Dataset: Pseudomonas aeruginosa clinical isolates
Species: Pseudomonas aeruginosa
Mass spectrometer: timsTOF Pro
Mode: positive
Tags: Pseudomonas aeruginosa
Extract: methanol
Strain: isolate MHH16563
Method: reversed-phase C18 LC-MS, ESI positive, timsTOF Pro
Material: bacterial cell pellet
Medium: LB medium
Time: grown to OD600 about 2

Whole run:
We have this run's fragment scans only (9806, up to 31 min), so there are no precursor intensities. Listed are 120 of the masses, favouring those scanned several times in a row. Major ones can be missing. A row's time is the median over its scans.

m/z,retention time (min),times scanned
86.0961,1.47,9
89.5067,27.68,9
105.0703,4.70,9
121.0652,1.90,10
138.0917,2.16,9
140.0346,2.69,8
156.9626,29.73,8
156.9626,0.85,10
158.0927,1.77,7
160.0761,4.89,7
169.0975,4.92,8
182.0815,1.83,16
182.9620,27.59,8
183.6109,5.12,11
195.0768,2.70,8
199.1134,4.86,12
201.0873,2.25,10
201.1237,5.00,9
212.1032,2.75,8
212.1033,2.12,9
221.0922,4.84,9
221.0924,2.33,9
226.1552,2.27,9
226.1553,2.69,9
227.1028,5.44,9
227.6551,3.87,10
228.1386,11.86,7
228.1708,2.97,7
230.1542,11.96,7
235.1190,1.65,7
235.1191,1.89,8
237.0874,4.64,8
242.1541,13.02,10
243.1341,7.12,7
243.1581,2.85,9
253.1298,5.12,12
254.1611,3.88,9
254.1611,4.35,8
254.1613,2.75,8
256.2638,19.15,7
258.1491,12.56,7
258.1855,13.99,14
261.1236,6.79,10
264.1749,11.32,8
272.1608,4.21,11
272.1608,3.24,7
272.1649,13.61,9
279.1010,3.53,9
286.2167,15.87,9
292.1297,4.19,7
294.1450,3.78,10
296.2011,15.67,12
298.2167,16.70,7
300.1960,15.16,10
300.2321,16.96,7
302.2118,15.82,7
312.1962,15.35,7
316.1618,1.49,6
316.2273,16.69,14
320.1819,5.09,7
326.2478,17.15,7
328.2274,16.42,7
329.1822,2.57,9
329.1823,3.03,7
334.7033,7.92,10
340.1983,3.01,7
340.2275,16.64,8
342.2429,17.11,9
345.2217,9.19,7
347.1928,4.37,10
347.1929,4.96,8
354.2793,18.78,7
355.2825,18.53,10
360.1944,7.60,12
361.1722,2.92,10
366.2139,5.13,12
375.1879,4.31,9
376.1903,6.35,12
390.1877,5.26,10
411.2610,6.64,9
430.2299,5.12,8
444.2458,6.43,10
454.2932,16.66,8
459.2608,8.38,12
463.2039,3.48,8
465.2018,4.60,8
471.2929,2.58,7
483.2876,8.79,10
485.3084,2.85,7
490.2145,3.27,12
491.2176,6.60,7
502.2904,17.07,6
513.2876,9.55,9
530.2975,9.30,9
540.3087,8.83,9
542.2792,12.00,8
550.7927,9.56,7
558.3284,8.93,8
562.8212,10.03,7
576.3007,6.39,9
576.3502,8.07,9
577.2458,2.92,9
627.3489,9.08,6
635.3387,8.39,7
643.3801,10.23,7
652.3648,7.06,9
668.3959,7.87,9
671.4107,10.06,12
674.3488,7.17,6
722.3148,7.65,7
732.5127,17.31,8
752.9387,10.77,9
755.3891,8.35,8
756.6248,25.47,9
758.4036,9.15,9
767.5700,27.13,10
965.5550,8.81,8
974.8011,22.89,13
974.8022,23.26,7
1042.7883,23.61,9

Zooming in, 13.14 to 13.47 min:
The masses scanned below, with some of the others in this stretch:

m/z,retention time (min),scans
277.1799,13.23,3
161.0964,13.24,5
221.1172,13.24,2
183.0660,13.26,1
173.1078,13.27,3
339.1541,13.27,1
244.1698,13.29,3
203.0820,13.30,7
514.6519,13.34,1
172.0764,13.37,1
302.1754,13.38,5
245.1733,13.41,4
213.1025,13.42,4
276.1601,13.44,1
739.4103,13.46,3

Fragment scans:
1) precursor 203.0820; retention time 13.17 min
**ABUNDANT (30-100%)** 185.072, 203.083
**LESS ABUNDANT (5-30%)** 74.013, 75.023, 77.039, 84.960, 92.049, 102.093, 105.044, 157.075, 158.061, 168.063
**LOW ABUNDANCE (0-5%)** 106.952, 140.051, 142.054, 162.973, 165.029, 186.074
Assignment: [M+H]+ of C11H10N2O2; probably Vasicinone, O=c1c2ccccc2nc2n1CCC2O or a near isomer.
Peak assignments: 77.039: C6H5+; 92.049: C6H6N+; 105.044: C6H5N2+ (loss of C5H6O2); 158.061: C10H8NO+ (loss of CH3NO); 185.072: C11H9N2O+ (loss of H2O); 203.083: C11H11N2O2+ (precursor)
Structure candidates for C11H10N2O2 [M+H]+, most likely first: Vasicinone, O=c1c2ccccc2nc2n1CCC2O 38%; none of these 62%

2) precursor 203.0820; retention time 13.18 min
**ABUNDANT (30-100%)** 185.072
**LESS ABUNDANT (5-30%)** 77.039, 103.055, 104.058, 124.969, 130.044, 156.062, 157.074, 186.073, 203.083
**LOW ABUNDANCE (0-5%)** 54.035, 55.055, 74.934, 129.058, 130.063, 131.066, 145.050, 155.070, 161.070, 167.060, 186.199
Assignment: Likely Vasicinone, O=c1c2ccccc2nc2n1CCC2O (C11H10N2O2, [M+H]+). Likely class: Diazanaphthalenes. A better scan would help confirm this.
Peak assignments: 77.039: C6H5+ phenyl; 103.055: C8H7+; 185.072: C11H9N2O+ (loss of H2O); 203.083: C11H11N2O2+ (precursor)
Structure candidates for C11H10N2O2 [M+H]+, most likely first: Vasicinone, O=c1c2ccccc2nc2n1CCC2O 81%; none of these 19%

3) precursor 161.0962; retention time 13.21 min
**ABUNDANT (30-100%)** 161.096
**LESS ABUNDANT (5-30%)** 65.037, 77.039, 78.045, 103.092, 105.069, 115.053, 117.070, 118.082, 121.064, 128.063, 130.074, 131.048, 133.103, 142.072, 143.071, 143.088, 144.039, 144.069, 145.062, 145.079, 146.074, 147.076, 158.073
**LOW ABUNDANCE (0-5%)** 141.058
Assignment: The ion is C11H13O+.

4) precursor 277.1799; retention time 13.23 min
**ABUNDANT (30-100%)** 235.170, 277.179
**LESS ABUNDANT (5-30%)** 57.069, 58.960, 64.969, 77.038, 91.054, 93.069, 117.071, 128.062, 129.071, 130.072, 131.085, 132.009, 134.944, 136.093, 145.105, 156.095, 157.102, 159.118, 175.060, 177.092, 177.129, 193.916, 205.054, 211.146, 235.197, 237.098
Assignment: Tentative composition C17H25O3+.

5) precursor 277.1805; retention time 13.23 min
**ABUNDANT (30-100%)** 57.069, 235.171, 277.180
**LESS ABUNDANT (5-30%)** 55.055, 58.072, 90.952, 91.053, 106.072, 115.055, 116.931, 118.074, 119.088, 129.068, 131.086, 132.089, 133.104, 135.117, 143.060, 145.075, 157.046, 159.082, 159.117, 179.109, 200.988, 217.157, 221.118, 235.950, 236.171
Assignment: The ion is C17H25O3+. A better scan would help confirm this.

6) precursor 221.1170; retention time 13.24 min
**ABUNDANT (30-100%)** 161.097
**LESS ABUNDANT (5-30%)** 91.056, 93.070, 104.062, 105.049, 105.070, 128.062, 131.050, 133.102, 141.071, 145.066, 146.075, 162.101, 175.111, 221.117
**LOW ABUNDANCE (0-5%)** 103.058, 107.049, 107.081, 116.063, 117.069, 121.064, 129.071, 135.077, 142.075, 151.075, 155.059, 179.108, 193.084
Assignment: Likely formula C13H16O3 ([M+H]+, ion C13H17O3+).
Peak assignments: 93.070: C7H9+; 105.070: C8H9+; 107.049: C7H7O+; 121.064: C8H9O+; 131.050: C9H7O+ (loss of C4H10O2); 133.102: C10H13+ (loss of C3H4O3); 141.071: C11H9+; 145.066: C10H9O+ (loss of C3H8O2); 161.097: C11H13O+ (loss of C2H4O2); 175.111: C12H15O+ (loss of CH2O2); 221.117: C13H17O3+ (precursor)

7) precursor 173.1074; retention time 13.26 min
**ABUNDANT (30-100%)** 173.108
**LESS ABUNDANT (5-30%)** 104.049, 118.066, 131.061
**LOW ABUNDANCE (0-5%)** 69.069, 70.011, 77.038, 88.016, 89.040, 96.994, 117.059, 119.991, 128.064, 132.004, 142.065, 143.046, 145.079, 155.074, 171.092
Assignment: The ion is C11H13N2+.

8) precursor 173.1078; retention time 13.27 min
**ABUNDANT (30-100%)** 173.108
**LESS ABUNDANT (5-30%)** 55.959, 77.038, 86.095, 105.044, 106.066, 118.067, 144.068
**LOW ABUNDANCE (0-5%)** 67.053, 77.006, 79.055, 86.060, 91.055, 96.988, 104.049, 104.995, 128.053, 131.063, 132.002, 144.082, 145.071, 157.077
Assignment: Tentative composition C11H13N2+.

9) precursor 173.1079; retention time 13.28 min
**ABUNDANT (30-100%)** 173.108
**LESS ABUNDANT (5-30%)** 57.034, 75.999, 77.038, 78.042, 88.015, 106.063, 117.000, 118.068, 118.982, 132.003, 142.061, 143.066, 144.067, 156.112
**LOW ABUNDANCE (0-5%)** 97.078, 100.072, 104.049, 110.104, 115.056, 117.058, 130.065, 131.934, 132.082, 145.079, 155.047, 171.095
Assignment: The ion is C11H13N2+. A better scan would help confirm this.

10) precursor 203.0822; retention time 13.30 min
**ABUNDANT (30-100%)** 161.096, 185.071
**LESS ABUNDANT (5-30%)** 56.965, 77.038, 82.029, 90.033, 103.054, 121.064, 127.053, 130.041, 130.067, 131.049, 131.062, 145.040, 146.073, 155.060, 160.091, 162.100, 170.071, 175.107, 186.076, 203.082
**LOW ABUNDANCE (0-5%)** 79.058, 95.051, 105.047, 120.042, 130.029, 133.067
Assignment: [M+H]+ of C11H10N2O2; best candidate, uncertain: Vasicinone, O=c1c2ccccc2nc2n1CCC2O. Likely class: Diazanaphthalenes.
Peak assignments: 82.029: C4H4NO+; 103.054: C8H7+; 121.064: C8H9O+ (loss of C3H2N2O); 130.041: C9H6O+•; 131.049: C9H7O+ (loss of C2H4N2O); 145.040: C8H5N2O+ (loss of C3H6O); 185.071: C11H9N2O+ (loss of H2O); 203.082: C11H11N2O2+ (precursor)
Structure candidates for C11H10N2O2 [M+H]+, most likely first: Vasicinone, O=c1c2ccccc2nc2n1CCC2O 61%; none of these 39%

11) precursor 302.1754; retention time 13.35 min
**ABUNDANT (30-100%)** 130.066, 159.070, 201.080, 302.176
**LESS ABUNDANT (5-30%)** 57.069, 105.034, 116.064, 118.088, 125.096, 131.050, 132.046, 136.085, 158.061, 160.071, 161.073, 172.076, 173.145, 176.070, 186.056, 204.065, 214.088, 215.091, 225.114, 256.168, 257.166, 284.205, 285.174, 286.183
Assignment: Likely formula C18H23NO3 ([M+H]+, ion C18H24NO3+).
Peak assignments: 57.069: C4H9+; 105.034: C7H5O+; 125.096: C8H13O+; 130.066: C9H8N+; 131.050: C9H7O+; 132.046: C8H6NO+; 158.061: C10H8NO+; 172.076: C11H10NO+; 186.056: C11H8NO2+; 201.080: C12H11NO2+•; 204.065: C11H10NO3+ (loss of C7H14); 225.114: C15H15NO+•; 285.174: C18H23NO2+•; 302.176: C18H24NO3+ (precursor)

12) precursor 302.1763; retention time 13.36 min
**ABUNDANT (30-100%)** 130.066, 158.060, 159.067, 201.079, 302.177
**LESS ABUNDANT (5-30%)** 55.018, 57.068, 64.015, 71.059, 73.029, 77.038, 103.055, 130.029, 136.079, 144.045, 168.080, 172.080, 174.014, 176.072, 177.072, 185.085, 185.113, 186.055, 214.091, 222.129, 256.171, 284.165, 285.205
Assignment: Tentative composition C18H24NO3+.
Peak assignments: 55.018: C3H3O+; 73.029: C3H5O2+; 77.038: C6H5+; 103.055: C8H7+; 130.066: C9H8N+; 144.045: C9H6NO+; 158.060: C10H8NO+; 159.067: C10H9NO+•; 168.080: C12H10N+; 176.072: C10H10NO2+; 186.055: C11H8NO2+; 201.079: C12H11NO2+•; 222.129: C16H16N+; 256.171: C17H22NO+ (loss of CH2O2); 284.165: C18H22NO2+ (loss of H2O); 302.177: C18H24NO3+ (precursor)

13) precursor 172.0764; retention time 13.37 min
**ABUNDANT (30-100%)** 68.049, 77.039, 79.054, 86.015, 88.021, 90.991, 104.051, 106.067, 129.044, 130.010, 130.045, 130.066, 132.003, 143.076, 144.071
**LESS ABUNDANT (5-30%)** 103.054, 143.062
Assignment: Tentative composition C11H10NO+. Possibly formed in the source. Much of the strong signal is not assigned to this ion.

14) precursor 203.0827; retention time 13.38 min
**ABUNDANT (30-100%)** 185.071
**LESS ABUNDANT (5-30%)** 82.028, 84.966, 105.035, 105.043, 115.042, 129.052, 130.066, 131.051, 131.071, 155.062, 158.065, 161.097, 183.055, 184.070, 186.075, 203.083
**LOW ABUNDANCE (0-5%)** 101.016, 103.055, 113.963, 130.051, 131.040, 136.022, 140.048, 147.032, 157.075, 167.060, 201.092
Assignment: Precursor loses H2O to 185.071. Small ions: 130.066 C9H8N+. No formula scored well. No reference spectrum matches.

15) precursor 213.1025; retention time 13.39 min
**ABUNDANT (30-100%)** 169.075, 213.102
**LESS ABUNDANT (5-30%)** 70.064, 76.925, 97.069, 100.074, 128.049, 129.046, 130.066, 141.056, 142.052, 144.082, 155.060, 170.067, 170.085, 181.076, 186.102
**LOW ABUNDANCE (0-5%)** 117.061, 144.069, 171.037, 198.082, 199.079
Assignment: Likely formula C13H12N2O ([M+H]+, ion C13H13N2O+).

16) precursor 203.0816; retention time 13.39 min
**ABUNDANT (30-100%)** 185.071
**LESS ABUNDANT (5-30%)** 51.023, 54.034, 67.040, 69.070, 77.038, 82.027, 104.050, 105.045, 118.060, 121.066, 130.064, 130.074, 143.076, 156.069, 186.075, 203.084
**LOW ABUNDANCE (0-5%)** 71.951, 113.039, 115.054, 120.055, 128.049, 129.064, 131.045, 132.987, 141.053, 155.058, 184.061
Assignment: [M+H]+ of C11H10N2O2; best candidate, uncertain: Vasicinone, O=c1c2ccccc2nc2n1CCC2O.
Peak assignments: 51.023: C4H3+; 54.034: C3H4N+; 104.050: C7H6N+ (loss of C4H5NO2); 105.045: C6H5N2+ (loss of C5H6O2); 113.039: C9H5+ (loss of C2H6N2O2); 115.054: C9H7+ (loss of C2H4N2O2); 185.071: C11H9N2O+ (loss of H2O)
Structure candidates for C11H10N2O2 [M+H]+, most likely first: Vasicinone, O=c1c2ccccc2nc2n1CCC2O 63%; none of these 37%

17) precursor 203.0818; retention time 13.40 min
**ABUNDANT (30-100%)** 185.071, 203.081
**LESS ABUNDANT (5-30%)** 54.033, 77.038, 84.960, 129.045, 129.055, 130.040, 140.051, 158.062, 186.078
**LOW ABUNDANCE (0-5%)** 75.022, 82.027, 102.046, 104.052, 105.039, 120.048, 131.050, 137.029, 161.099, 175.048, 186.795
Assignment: [M+H]+ of C11H10N2O2; best candidate, uncertain: Vasicinone, O=c1c2ccccc2nc2n1CCC2O. A better scan would help confirm this.
Peak assignments: 77.038: C6H5+; 129.045: C8H5N2+ (loss of C3H6O2); 185.071: C11H9N2O+ (loss of H2O); 203.081: C11H11N2O2+ (precursor)
Structure candidates for C11H10N2O2 [M+H]+, most likely first: Vasicinone, O=c1c2ccccc2nc2n1CCC2O 54%; none of these 46%

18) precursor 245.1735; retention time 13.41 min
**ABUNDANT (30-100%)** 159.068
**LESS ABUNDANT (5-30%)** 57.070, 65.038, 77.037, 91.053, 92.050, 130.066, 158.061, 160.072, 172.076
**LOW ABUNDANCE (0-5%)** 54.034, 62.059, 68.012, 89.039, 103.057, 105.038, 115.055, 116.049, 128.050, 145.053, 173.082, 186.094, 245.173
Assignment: Tentative composition C16H22NO+. The selected precursor is its M+1 isotope peak.

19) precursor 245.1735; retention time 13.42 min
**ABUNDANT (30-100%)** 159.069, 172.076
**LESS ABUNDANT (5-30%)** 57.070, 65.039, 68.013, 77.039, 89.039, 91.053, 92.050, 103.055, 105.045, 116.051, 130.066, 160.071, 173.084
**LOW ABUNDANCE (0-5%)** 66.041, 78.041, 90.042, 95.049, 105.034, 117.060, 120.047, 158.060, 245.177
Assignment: Tentative composition C16H22NO+. The selected precursor is its M+1 isotope peak.

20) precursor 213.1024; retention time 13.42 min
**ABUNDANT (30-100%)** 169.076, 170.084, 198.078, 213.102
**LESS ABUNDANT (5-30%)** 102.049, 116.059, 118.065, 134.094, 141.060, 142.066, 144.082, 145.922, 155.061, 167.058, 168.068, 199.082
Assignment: Likely formula C13H12N2O ([M+H]+, ion C13H13N2O+). A better scan would help confirm this.
Peak assignments: 118.065: C8H8N+ (loss of C5H5NO); 144.082: C10H10N+ (loss of C3H3NO); 155.061: C10H7N2+ (loss of C3H6O); 168.068: C11H8N2+•; 169.076: C11H9N2+ (loss of C2H4O); 170.084: C11H10N2+•; 213.102: C13H13N2O+ (precursor)
Structure candidates for C13H12N2O [M+H]+, most likely first: Harmine, COc1ccc2c(c1)[nH]c1c(C)nccc12 39%; 6-Methoxyharman, COc1ccc2[nH]c3c(C)nccc3c2c1 9%; none of these 52%

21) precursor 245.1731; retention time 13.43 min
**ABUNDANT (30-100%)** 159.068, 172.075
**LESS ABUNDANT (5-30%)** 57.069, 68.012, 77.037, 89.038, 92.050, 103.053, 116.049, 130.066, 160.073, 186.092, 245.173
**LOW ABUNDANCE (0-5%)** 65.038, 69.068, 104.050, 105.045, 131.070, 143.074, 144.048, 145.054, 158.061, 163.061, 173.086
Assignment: Likely formula C16H21NO ([M+H]+, ion C16H22NO+). The selected precursor is its M+1 isotope peak.

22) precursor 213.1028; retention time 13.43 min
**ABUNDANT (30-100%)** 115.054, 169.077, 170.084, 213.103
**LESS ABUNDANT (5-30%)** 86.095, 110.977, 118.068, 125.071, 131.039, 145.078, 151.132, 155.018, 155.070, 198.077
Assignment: Tentatively Harmine, COc1ccc2c(c1)[nH]c1c(C)nccc12 or a related isomer (C13H12N2O, [M+H]+).
Peak assignments: 115.054: C9H7+ (loss of C4H6N2O); 125.071: C6H9N2O+ (loss of C7H4); 169.077: C11H9N2+ (loss of C2H4O); 170.084: C11H10N2+•; 213.103: C13H13N2O+ (precursor)
Structure candidates for C13H12N2O [M+H]+, most likely first: Harmine, COc1ccc2c(c1)[nH]c1c(C)nccc12 43%; 6-Methoxyharman, COc1ccc2[nH]c3c(C)nccc3c2c1 9%; none of these 48%

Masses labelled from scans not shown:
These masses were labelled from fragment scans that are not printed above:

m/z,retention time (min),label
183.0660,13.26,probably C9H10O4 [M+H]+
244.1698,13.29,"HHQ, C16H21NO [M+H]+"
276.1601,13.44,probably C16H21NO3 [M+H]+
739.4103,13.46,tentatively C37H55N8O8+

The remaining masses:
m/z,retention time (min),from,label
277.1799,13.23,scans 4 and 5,tentatively C17H25O3+
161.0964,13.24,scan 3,probably C11H13O+
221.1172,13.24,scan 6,probably C13H16O3 [M+H]+
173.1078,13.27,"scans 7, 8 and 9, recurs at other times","probably C11H13N2+ (perhaps background, or a peak's tail)"
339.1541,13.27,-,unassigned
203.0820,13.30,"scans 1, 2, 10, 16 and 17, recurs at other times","likely Vasicinone or an isomer, C11H10N2O2 [M+H]+ (perhaps background, or a peak's tail)"
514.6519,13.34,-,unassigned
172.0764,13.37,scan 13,tentatively C11H10NO+ (the spectrum may be mixed)
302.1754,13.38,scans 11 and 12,probably C18H23NO3 [M+H]+
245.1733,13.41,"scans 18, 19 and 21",perhaps an isotope peak of C16H22NO+
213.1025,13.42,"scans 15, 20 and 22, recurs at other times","tentatively Harmine or an isomer, C13H12N2O [M+H]+ (perhaps background, or a peak's tail)"